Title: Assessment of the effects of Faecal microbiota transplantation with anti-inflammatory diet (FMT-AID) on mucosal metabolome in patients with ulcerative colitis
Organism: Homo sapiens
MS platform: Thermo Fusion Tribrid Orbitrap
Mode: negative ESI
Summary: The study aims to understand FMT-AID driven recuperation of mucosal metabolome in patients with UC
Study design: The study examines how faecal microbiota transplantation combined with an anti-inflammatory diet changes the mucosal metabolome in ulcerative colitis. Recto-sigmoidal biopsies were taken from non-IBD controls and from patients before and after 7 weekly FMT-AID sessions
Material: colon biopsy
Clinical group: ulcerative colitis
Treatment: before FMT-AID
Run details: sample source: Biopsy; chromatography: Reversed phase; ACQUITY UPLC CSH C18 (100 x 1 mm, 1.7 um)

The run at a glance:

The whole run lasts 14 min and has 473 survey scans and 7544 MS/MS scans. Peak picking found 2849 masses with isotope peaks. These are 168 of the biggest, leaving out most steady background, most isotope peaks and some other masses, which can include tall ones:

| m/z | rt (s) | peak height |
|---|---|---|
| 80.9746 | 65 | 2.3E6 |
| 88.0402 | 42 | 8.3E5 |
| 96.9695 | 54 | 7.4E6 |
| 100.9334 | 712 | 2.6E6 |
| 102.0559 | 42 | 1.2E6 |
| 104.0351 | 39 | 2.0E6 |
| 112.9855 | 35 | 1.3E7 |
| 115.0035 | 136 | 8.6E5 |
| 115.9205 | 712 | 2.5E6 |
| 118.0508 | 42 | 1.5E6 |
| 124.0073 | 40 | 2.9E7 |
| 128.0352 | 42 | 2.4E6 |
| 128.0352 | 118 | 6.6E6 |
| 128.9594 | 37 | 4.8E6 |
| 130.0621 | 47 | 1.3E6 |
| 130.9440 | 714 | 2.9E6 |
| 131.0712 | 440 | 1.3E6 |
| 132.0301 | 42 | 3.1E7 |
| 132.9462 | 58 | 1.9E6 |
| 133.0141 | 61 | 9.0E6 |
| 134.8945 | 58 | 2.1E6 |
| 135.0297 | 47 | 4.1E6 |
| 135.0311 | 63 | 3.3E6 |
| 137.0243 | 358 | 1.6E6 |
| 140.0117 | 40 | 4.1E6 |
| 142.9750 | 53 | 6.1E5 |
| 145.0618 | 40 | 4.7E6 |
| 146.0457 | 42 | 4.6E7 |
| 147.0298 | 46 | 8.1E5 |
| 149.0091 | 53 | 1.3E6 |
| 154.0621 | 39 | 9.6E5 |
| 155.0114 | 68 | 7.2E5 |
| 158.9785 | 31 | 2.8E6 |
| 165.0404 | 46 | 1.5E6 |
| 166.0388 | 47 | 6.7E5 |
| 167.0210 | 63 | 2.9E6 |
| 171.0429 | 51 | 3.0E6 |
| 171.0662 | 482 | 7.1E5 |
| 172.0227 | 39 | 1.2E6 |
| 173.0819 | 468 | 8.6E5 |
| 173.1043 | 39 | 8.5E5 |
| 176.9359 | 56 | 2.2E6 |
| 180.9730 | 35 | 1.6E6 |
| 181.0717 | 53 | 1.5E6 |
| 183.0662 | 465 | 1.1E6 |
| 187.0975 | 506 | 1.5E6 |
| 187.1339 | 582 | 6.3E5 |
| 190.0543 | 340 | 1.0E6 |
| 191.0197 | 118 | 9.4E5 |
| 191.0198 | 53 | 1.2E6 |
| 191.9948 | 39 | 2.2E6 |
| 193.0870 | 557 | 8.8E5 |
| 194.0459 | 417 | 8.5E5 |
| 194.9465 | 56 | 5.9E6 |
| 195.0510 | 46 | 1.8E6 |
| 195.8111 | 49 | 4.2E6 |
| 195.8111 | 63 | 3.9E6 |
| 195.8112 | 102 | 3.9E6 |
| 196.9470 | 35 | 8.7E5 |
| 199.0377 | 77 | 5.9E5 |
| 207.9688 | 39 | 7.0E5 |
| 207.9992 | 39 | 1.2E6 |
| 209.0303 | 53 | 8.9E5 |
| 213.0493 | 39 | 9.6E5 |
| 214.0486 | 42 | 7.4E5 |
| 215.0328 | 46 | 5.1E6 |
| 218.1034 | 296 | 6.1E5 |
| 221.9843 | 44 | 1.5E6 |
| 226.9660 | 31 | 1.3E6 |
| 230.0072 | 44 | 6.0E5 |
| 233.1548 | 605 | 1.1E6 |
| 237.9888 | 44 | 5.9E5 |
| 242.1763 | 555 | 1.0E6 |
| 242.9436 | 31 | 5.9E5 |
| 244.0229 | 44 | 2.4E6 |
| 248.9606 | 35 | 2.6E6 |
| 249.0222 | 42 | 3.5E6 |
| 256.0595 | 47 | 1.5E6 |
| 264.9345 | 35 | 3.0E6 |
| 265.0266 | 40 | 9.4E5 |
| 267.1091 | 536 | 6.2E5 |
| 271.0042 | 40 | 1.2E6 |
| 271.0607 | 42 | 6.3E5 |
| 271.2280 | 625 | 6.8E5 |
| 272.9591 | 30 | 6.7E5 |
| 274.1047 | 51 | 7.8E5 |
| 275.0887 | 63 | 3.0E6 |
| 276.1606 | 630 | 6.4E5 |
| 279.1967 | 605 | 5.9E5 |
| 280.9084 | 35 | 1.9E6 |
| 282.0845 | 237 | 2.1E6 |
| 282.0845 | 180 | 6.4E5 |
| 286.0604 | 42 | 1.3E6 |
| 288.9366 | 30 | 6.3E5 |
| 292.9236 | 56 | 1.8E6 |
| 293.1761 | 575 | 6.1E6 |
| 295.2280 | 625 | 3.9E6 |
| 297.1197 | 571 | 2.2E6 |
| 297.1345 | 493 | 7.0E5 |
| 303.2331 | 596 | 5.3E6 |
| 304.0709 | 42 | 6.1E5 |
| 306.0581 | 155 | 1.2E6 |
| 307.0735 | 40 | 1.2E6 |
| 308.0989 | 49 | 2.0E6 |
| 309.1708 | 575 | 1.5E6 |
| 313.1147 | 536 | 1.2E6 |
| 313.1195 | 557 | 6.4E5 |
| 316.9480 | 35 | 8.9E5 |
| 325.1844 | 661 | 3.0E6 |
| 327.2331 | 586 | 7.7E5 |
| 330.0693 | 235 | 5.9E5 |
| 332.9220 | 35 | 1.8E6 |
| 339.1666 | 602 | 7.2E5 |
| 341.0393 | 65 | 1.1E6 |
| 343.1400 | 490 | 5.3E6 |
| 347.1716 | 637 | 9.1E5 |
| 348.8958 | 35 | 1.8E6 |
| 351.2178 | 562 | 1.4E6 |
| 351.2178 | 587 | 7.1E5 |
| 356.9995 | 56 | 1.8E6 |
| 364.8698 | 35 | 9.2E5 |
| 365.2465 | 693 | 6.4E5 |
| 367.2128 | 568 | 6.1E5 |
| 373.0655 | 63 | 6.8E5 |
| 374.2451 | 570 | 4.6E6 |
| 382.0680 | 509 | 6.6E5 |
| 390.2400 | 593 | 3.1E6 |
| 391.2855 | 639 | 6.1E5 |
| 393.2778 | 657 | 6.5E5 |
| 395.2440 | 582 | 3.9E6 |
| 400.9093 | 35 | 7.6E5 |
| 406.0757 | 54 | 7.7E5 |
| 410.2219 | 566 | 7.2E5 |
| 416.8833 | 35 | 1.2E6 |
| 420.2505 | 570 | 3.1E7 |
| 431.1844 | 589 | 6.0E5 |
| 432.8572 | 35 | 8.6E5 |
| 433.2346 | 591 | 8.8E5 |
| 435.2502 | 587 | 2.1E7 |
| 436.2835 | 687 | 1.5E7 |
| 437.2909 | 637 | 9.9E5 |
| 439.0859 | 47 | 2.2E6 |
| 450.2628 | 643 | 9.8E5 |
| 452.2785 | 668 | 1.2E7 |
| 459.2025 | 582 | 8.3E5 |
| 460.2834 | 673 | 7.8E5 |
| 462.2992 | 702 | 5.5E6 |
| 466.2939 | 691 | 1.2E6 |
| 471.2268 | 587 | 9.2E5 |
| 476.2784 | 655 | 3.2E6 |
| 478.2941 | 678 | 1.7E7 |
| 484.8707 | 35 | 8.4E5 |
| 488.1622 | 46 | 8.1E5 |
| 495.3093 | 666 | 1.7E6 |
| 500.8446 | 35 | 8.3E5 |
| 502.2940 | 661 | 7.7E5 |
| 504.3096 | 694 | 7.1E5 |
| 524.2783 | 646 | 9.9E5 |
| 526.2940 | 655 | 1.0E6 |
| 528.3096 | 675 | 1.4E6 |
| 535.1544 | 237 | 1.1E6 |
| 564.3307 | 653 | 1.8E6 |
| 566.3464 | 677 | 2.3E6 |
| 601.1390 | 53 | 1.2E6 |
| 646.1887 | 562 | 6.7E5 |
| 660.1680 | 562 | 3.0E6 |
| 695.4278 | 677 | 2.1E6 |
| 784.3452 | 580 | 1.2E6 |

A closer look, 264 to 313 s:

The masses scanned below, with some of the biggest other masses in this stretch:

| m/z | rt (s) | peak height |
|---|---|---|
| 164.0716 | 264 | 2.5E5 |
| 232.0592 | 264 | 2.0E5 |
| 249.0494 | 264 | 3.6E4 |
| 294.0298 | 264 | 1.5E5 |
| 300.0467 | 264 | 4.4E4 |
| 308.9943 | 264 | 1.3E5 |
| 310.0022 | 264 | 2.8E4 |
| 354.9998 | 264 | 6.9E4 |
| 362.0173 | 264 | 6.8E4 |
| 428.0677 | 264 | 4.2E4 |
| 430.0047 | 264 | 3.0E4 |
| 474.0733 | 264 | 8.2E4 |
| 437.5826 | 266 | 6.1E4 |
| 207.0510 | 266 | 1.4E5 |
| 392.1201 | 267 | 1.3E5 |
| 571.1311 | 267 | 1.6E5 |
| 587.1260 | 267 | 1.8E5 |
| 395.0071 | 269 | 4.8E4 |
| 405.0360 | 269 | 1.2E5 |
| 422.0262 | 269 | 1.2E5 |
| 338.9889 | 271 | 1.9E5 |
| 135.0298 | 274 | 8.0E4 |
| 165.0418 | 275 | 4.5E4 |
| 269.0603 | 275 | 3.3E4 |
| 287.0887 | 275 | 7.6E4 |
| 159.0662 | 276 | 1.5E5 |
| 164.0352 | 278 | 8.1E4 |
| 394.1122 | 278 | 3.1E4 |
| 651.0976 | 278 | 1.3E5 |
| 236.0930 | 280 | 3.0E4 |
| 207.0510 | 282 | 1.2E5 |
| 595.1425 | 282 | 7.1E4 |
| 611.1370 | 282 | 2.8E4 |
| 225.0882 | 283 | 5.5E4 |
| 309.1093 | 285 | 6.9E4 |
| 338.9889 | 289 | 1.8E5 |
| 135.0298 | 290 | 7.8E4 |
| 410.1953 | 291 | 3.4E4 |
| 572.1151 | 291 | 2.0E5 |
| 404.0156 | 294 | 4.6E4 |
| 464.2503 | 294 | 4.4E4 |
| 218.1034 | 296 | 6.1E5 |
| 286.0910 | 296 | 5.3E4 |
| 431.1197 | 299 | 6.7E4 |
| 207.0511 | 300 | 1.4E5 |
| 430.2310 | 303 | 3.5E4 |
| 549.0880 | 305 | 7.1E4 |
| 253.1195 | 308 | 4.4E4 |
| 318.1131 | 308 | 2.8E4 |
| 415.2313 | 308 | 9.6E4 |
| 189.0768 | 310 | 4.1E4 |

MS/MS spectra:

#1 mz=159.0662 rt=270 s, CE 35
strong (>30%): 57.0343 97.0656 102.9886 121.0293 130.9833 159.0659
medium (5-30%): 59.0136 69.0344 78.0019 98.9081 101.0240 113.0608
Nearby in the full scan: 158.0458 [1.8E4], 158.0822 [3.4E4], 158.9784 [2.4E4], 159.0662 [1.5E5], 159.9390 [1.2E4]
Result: The ion is C7H11O4-. Confidence 0.96.
Fragment ions:
  m/z 57.0343 C3H5O- (C4H6O3 lost)
  m/z 59.0136 C2H3O2- (C5H8O2 lost)
  m/z 69.0344 C4H5O- (C3H6O3 lost)
  m/z 97.0656 C6H9O- (CH2O3 lost)
  m/z 101.0240 C4H5O3- (C3H6O lost)
  m/z 113.0608 C6H9O2- (CH2O2 lost)
  m/z 159.0659 C7H11O4- (precursor)

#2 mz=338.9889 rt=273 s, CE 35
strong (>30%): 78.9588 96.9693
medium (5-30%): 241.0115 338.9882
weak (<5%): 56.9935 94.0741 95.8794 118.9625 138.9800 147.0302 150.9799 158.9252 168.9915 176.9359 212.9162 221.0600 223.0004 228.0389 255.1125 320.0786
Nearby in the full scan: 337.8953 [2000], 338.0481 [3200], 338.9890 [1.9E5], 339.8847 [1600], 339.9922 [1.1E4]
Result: Likely formula C6H14O12P2 ([M-H]-, ion C6H13O12P2-). Confidence 0.99. Likely class: Organooxygen compounds.
Fragment ions:
  m/z 78.9588 O3P-
  m/z 96.9693 H2O4P-
  m/z 241.0115 C6H10O8P- (H3PO4 lost)
  m/z 338.9882 C6H13O12P2- (precursor)

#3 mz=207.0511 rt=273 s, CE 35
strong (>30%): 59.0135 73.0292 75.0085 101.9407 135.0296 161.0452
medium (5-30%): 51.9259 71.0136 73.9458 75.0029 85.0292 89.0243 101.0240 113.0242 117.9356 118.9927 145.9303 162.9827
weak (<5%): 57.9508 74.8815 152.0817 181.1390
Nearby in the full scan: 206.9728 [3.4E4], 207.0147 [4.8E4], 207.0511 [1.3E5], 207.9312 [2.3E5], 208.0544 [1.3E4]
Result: The ion is C7H11O7-. Confidence 0.99.
Fragment ions:
  m/z 59.0135 C2H3O2- (C5H8O5 lost)
  m/z 71.0136 C3H3O2- (C4H8O5 lost)
  m/z 73.0292 C3H5O2- (C4H6O5 lost)
  m/z 75.0085 C2H3O3- (C5H8O4 lost)
  m/z 85.0292 C4H5O2- (C3H6O5 lost)
  m/z 89.0243 C3H5O3- (C4H6O4 lost)
  m/z 101.0240 C4H5O3- (C3H6O4 lost)
  m/z 113.0242 C5H5O3- (C2H6O4 lost)
  m/z 135.0296 C4H7O5- (C3H4O2 lost)
  m/z 161.0452 C6H9O5- (CH2O2 lost)

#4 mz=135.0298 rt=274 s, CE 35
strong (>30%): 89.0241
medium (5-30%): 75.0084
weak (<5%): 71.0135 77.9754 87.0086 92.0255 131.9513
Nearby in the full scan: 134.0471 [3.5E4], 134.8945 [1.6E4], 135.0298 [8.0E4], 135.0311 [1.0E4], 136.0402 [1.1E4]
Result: The ion is C4H7O5-. Confidence 1.00.
Fragment ions:
  m/z 75.0084 C2H3O3- (C2H4O2 lost)
  m/z 89.0241 C3H5O3- (CH2O2 lost)

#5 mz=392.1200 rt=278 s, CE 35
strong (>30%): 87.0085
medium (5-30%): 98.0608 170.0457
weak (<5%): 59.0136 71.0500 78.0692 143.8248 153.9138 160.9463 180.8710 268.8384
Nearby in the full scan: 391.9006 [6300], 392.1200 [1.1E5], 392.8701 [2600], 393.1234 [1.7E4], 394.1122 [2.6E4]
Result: Likely formula C15H23NO11 ([M-H]-, ion C15H22NO11-). Confidence 0.92. Likely class: Organooxygen compounds.
Candidates for C15H23NO11 [M-H]-, with the chance of each:
  CC(=O)NC1C(O)CC(O)(C(=O)O)OC1C(O)C(COC(C)=O)OC(C)=O: 0.18
  CC(=O)NC1C(O)CC(O)(C(=O)O)OC1C(OC(C)=O)C(O)COC(C)=O: 0.12
  CC(=O)NC(C(O)CC(=O)C(=O)O)C(O)C(OC(C)=O)C(O)COC(C)=O: 0.03
  none of these: 0.67
Fragment ions:
  m/z 87.0085 C3H3O3-
  m/z 98.0608 C5H8NO-
  m/z 170.0457 C7H8NO4-

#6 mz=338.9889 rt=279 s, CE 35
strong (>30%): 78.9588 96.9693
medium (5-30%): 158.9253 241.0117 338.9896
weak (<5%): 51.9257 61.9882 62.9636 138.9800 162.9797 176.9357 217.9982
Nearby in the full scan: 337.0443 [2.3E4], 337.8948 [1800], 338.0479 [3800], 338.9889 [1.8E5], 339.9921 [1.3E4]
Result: Likely formula C6H14O12P2 ([M-H]-, ion C6H13O12P2-). Confidence 0.99. Likely class: Organooxygen compounds.
Fragment ions:
  m/z 78.9588 O3P-
  m/z 96.9693 H2O4P-
  m/z 241.0117 C6H10O8P- (H3PO4 lost)
  m/z 338.9896 C6H13O12P2- (precursor)

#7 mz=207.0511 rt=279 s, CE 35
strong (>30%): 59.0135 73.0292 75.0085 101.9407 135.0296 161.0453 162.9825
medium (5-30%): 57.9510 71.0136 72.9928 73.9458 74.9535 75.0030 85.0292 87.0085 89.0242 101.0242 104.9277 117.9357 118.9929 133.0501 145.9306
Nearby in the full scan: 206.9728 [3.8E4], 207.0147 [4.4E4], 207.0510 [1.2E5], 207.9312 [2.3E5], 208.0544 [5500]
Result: The ion is C7H11O7-. Confidence 0.99.
Fragment ions:
  m/z 59.0135 C2H3O2- (C5H8O5 lost)
  m/z 71.0136 C3H3O2- (C4H8O5 lost)
  m/z 72.9928 C2HO3- (C5H10O4 lost)
  m/z 73.0292 C3H5O2- (C4H6O5 lost)
  m/z 75.0085 C2H3O3- (C5H8O4 lost)
  m/z 85.0292 C4H5O2- (C3H6O5 lost)
  m/z 87.0085 C3H3O3- (C4H8O4 lost)
  m/z 89.0242 C3H5O3- (C4H6O4 lost)
  m/z 101.0242 C4H5O3- (C3H6O4 lost)
  m/z 133.0501 C5H9O4- (C2H2O3 lost)
  m/z 135.0296 C4H7O5- (C3H4O2 lost)
  m/z 161.0453 C6H9O5- (CH2O2 lost)

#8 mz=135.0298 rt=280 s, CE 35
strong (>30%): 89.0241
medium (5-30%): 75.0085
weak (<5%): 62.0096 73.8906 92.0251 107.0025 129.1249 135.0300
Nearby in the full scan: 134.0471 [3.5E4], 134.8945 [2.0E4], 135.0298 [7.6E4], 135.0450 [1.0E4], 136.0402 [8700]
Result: The ion is C4H7O5-. Confidence 1.00.
Fragment ions:
  m/z 75.0085 C2H3O3- (C2H4O2 lost)
  m/z 89.0241 C3H5O3- (CH2O2 lost)
  m/z 135.0300 C4H7O5- (precursor)

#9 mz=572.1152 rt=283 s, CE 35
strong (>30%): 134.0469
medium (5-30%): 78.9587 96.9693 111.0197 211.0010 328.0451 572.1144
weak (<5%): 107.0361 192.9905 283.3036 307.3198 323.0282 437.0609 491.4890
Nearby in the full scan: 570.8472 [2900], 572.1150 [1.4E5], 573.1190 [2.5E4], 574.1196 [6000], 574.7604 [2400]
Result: Likely formula C19H24N7O12P ([M-H]-, ion C19H23N7O12P-). Confidence 0.99.
Candidates for C19H24N7O12P [M-H]-, with the chance of each:
  Nc1ncnc2c1ncn2C1OC(CO)C(OP(=O)(O)OCC2OC(n3ccc(=O)[nH]c3=O)C(O)C2O)C1O: 0.48
  Uridylyladenosine, Nc1ncnc2c1ncn2C1OC(COP(=O)(O)OC2C(CO)OC(n3ccc(=O)[nH]c3=O)C2O)C(O)C1O: 0.15
  Nc1ncnc2c1ncn2C1OC(CO)C(O)C1OP(=O)(O)OCC1OC(n2ccc(=O)[nH]c2=O)C(O)C1O: 0.07
  Nc1ncnc2c1ncn2C1OC(COP(=O)(O)OC2C(O)C(CO)OC2n2ccc(O)nc2=O)C(O)C1O: 0.05
  none of these: 0.25
Fragment ions:
  m/z 78.9587 O3P-
  m/z 96.9693 H2O4P-
  m/z 111.0197 C4H3N2O2-
  m/z 134.0469 C5H4N5-
  m/z 192.9905 C5H6O6P-
  m/z 211.0010 C5H8O7P-
  m/z 437.0609 C15H14N6O8P- (C4H9NO4 lost)
  m/z 572.1144 C19H23N7O12P- (precursor)

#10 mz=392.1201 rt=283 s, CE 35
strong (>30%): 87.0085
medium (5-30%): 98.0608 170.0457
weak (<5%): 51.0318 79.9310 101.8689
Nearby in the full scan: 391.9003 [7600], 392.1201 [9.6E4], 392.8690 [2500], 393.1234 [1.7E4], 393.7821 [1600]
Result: Likely formula C15H23NO11 ([M-H]-, ion C15H22NO11-). Confidence 0.92. Likely class: Organooxygen compounds.
Candidates for C15H23NO11 [M-H]-, with the chance of each:
  CC(=O)NC1C(O)CC(O)(C(=O)O)OC1C(O)C(COC(C)=O)OC(C)=O: 0.18
  CC(=O)NC1C(O)CC(O)(C(=O)O)OC1C(OC(C)=O)C(O)COC(C)=O: 0.12
  CC(=O)NC(C(O)CC(=O)C(=O)O)C(O)C(OC(C)=O)C(O)COC(C)=O: 0.03
  none of these: 0.67
Fragment ions:
  m/z 87.0085 C3H3O3-
  m/z 98.0608 C5H8NO-
  m/z 170.0457 C7H8NO4-

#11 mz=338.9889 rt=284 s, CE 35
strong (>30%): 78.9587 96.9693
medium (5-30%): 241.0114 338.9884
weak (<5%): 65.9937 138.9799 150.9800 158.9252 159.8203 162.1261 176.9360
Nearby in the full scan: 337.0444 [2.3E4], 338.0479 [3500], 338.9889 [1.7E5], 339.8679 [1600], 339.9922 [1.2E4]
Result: Likely formula C6H14O12P2 ([M-H]-, ion C6H13O12P2-). Confidence 0.99. Likely class: Organooxygen compounds.
Fragment ions:
  m/z 78.9587 O3P-
  m/z 96.9693 H2O4P-
  m/z 241.0114 C6H10O8P- (H3PO4 lost)
  m/z 338.9884 C6H13O12P2- (precursor)

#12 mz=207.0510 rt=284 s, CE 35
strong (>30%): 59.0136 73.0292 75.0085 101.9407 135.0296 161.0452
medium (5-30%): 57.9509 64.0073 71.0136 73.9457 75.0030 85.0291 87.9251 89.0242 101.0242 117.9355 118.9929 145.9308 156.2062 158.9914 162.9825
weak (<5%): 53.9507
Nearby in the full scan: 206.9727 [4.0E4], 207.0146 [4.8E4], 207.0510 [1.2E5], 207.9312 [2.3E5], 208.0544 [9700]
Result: The ion is C7H11O7-. Confidence 0.99.
Fragment ions:
  m/z 59.0136 C2H3O2- (C5H8O5 lost)
  m/z 71.0136 C3H3O2- (C4H8O5 lost)
  m/z 73.0292 C3H5O2- (C4H6O5 lost)
  m/z 75.0085 C2H3O3- (C5H8O4 lost)
  m/z 85.0291 C4H5O2- (C3H6O5 lost)
  m/z 89.0242 C3H5O3- (C4H6O4 lost)
  m/z 101.0242 C4H5O3- (C3H6O4 lost)
  m/z 135.0296 C4H7O5- (C3H4O2 lost)
  m/z 161.0452 C6H9O5- (CH2O2 lost)

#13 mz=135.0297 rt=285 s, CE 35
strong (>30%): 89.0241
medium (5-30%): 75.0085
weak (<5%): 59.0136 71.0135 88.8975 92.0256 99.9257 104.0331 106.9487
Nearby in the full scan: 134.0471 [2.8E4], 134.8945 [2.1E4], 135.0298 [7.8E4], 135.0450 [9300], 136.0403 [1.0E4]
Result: The ion is C4H7O5-. Confidence 1.00.
Fragment ions:
  m/z 75.0085 C2H3O3- (C2H4O2 lost)
  m/z 89.0241 C3H5O3- (CH2O2 lost)

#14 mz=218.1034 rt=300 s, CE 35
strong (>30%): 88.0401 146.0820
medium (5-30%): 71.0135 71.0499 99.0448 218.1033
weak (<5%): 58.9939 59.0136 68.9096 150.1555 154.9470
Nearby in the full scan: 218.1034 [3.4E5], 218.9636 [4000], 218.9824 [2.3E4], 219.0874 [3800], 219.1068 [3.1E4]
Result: Level 2: pantothenic acid | C9H17NO5 | [M-H]- | CC(C)(CO)C(O)C(=O)NCCC(=O)O No standard was run, so an isomer is possible. Compound class: Organic oxygen compounds / Organooxygen compounds.
Fragment ions:
  m/z 59.0136 C2H3O2- acetate or sugar cross-ring ion
  m/z 71.0135 C3H3O2- (C6H13NO3 lost)
  m/z 71.0499 C4H7O- from *C(C)(C)CO
  m/z 88.0401 C3H6NO2- (C6H10O3 lost)
  m/z 99.0448 C5H7O2- (C4H9NO3 lost)
  m/z 146.0820 C6H12NO3- from *NC(=O)C(O)C(C)(C)CO
  m/z 218.1033 C9H16NO5- (precursor)

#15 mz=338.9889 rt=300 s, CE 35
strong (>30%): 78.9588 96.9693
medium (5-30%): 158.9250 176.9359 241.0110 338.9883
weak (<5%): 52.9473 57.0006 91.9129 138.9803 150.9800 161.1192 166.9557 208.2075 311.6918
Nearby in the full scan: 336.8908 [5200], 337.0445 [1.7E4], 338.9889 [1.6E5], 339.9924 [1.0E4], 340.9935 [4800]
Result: Likely formula C6H14O12P2 ([M-H]-, ion C6H13O12P2-). Confidence 0.99. Likely class: Organooxygen compounds.
Fragment ions:
  m/z 78.9588 O3P-
  m/z 96.9693 H2O4P-
  m/z 241.0110 C6H10O8P- (H3PO4 lost)
  m/z 338.9883 C6H13O12P2- (precursor)

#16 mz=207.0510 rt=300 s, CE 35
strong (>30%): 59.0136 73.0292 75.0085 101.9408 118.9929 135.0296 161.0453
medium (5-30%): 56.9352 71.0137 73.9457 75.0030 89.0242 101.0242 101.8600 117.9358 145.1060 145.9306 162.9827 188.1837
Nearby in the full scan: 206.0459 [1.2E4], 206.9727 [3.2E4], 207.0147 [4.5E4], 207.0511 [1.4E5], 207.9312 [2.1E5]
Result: The ion is C7H11O7-. Confidence 0.99.
Fragment ions:
  m/z 59.0136 C2H3O2- (C5H8O5 lost)
  m/z 71.0137 C3H3O2- (C4H8O5 lost)
  m/z 73.0292 C3H5O2- (C4H6O5 lost)
  m/z 75.0085 C2H3O3- (C5H8O4 lost)
  m/z 89.0242 C3H5O3- (C4H6O4 lost)
  m/z 101.0242 C4H5O3- (C3H6O4 lost)
  m/z 135.0296 C4H7O5- (C3H4O2 lost)
  m/z 161.0453 C6H9O5- (CH2O2 lost)

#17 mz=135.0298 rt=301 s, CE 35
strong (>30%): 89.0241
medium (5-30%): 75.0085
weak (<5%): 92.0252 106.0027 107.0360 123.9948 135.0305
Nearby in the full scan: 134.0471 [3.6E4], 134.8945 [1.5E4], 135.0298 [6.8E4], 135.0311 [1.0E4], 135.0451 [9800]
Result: The ion is C4H7O5-. Confidence 1.00.
Fragment ions:
  m/z 75.0085 C2H3O3- (C2H4O2 lost)
  m/z 89.0241 C3H5O3- (CH2O2 lost)
  m/z 135.0305 C4H7O5- (precursor)

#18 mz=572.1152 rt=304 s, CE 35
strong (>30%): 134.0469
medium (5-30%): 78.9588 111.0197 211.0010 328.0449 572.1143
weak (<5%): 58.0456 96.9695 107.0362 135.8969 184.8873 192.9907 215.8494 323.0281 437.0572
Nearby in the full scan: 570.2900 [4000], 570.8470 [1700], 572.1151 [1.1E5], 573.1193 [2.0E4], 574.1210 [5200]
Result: Likely formula C19H24N7O12P ([M-H]-, ion C19H23N7O12P-). Confidence 0.99.
Candidates for C19H24N7O12P [M-H]-, with the chance of each:
  Nc1ncnc2c1ncn2C1OC(CO)C(OP(=O)(O)OCC2OC(n3ccc(=O)[nH]c3=O)C(O)C2O)C1O: 0.48
  Uridylyladenosine, Nc1ncnc2c1ncn2C1OC(COP(=O)(O)OC2C(CO)OC(n3ccc(=O)[nH]c3=O)C2O)C(O)C1O: 0.15
  Nc1ncnc2c1ncn2C1OC(CO)C(O)C1OP(=O)(O)OCC1OC(n2ccc(=O)[nH]c2=O)C(O)C1O: 0.07
  Nc1ncnc2c1ncn2C1OC(COP(=O)(O)OC2C(O)C(CO)OC2n2ccc(O)nc2=O)C(O)C1O: 0.05
  none of these: 0.25
Fragment ions:
  m/z 78.9588 O3P-
  m/z 111.0197 C4H3N2O2-
  m/z 134.0469 C5H4N5-
  m/z 192.9907 C5H6O6P-
  m/z 211.0010 C5H8O7P-
  m/z 572.1143 C19H23N7O12P- (precursor)

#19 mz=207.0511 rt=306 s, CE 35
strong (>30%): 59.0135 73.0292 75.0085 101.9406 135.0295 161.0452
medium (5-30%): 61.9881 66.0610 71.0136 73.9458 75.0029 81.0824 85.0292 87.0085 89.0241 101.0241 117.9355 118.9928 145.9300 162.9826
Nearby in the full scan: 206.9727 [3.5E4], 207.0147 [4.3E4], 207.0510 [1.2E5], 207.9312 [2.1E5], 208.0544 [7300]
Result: The ion is C7H11O7-. Confidence 0.99.
Fragment ions:
  m/z 59.0135 C2H3O2- (C5H8O5 lost)
  m/z 71.0136 C3H3O2- (C4H8O5 lost)
  m/z 73.0292 C3H5O2- (C4H6O5 lost)
  m/z 75.0085 C2H3O3- (C5H8O4 lost)
  m/z 85.0292 C4H5O2- (C3H6O5 lost)
  m/z 87.0085 C3H3O3- (C4H8O4 lost)
  m/z 89.0241 C3H5O3- (C4H6O4 lost)
  m/z 101.0241 C4H5O3- (C3H6O4 lost)
  m/z 135.0295 C4H7O5- (C3H4O2 lost)
  m/z 161.0452 C6H9O5- (CH2O2 lost)

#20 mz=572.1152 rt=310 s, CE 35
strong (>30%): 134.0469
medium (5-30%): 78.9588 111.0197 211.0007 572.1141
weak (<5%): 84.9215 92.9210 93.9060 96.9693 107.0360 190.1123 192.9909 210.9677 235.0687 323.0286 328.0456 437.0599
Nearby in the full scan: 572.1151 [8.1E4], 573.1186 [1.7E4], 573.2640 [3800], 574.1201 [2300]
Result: Likely formula C19H24N7O12P ([M-H]-, ion C19H23N7O12P-). Confidence 0.99.
Candidates for C19H24N7O12P [M-H]-, with the chance of each:
  Nc1ncnc2c1ncn2C1OC(CO)C(OP(=O)(O)OCC2OC(n3ccc(=O)[nH]c3=O)C(O)C2O)C1O: 0.48
  Uridylyladenosine, Nc1ncnc2c1ncn2C1OC(COP(=O)(O)OC2C(CO)OC(n3ccc(=O)[nH]c3=O)C2O)C(O)C1O: 0.15
  Nc1ncnc2c1ncn2C1OC(CO)C(O)C1OP(=O)(O)OCC1OC(n2ccc(=O)[nH]c2=O)C(O)C1O: 0.07
  Nc1ncnc2c1ncn2C1OC(COP(=O)(O)OC2C(O)C(CO)OC2n2ccc(O)nc2=O)C(O)C1O: 0.05
  none of these: 0.25
Fragment ions:
  m/z 78.9588 O3P-
  m/z 96.9693 H2O4P-
  m/z 111.0197 C4H3N2O2-
  m/z 134.0469 C5H4N5-
  m/z 211.0007 C5H8O7P-
  m/z 572.1141 C19H23N7O12P- (precursor)

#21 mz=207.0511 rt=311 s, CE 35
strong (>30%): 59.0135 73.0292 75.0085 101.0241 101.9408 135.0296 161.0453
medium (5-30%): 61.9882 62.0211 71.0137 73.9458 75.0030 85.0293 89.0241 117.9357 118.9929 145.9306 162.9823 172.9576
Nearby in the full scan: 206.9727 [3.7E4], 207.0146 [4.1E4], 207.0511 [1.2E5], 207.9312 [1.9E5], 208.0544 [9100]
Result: The ion is C7H11O7-. Confidence 0.99.
Fragment ions:
  m/z 59.0135 C2H3O2- (C5H8O5 lost)
  m/z 71.0137 C3H3O2- (C4H8O5 lost)
  m/z 73.0292 C3H5O2- (C4H6O5 lost)
  m/z 75.0085 C2H3O3- (C5H8O4 lost)
  m/z 85.0293 C4H5O2- (C3H6O5 lost)
  m/z 89.0241 C3H5O3- (C4H6O4 lost)
  m/z 101.0241 C4H5O3- (C3H6O4 lost)
  m/z 135.0296 C4H7O5- (C3H4O2 lost)
  m/z 161.0453 C6H9O5- (CH2O2 lost)

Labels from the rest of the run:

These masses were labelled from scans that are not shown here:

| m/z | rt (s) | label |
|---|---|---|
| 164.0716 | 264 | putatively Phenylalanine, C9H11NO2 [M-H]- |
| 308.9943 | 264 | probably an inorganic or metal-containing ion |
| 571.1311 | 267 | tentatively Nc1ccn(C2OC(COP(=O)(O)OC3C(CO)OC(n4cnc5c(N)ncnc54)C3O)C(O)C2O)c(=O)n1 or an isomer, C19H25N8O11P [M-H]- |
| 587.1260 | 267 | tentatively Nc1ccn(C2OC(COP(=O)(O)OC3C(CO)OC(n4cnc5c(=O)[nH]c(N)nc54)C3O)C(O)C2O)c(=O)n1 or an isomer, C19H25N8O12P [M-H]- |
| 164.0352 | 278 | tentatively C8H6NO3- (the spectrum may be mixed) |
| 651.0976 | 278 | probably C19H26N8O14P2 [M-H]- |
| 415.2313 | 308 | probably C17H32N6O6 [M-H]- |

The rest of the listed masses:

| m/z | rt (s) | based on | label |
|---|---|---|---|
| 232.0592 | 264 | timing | probably [M-H+HCOONa]- of the molecule that gives 164.0716 (putatively Phenylalanine) |
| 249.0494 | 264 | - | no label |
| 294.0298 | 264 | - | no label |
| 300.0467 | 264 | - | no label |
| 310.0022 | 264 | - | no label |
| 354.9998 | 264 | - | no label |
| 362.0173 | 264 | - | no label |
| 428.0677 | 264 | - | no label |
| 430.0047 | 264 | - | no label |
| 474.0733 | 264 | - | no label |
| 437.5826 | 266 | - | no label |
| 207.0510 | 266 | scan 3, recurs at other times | C7H11O7- (perhaps background, or a peak's tail) |
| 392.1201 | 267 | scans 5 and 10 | probably C15H23NO11 [M-H]- |
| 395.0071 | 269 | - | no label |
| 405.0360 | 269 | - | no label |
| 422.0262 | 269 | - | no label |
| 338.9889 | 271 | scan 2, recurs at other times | probably C6H14O12P2 [M-H]- (perhaps background, or a peak's tail) |
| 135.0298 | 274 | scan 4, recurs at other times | C4H7O5- (perhaps background, or a peak's tail) |
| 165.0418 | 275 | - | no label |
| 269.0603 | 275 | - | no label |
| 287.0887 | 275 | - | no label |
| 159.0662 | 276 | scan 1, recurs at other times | C7H11O4- (perhaps background, or a peak's tail) |
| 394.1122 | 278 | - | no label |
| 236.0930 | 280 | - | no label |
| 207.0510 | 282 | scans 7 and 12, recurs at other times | C7H11O7- (perhaps background, or a peak's tail) |
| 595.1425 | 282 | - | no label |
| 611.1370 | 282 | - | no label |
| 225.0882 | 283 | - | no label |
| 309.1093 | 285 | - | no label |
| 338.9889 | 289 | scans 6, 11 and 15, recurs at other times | probably C6H14O12P2 [M-H]- (perhaps background, or a peak's tail) |
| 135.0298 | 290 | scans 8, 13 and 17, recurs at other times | C4H7O5- (perhaps background, or a peak's tail) |
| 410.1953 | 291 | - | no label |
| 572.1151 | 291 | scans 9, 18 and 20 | probably C19H24N7O12P [M-H]- |
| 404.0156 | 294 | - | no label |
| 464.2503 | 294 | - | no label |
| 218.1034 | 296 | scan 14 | putatively pantothenic acid, C9H17NO5 [M-H]- |
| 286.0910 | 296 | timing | probably [M-H+HCOONa]- of the molecule that gives 218.1034 (putatively pantothenic acid) |
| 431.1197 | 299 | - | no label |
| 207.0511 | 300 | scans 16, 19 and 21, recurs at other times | C7H11O7- (perhaps background, or a peak's tail) |
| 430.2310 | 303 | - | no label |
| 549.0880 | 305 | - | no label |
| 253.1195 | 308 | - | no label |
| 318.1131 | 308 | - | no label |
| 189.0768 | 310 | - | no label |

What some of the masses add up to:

- At 264 s, 2 masses probably come from one molecule, putatively Phenylalanine (C9H11NO2): 164.0716 [M-H]- and 232.0592 [M-H+HCOONa]-.
- At 296 s, 2 masses probably come from one molecule, putatively pantothenic acid (C9H17NO5): 218.1034 [M-H]- and 286.0910 [M-H+HCOONa]-.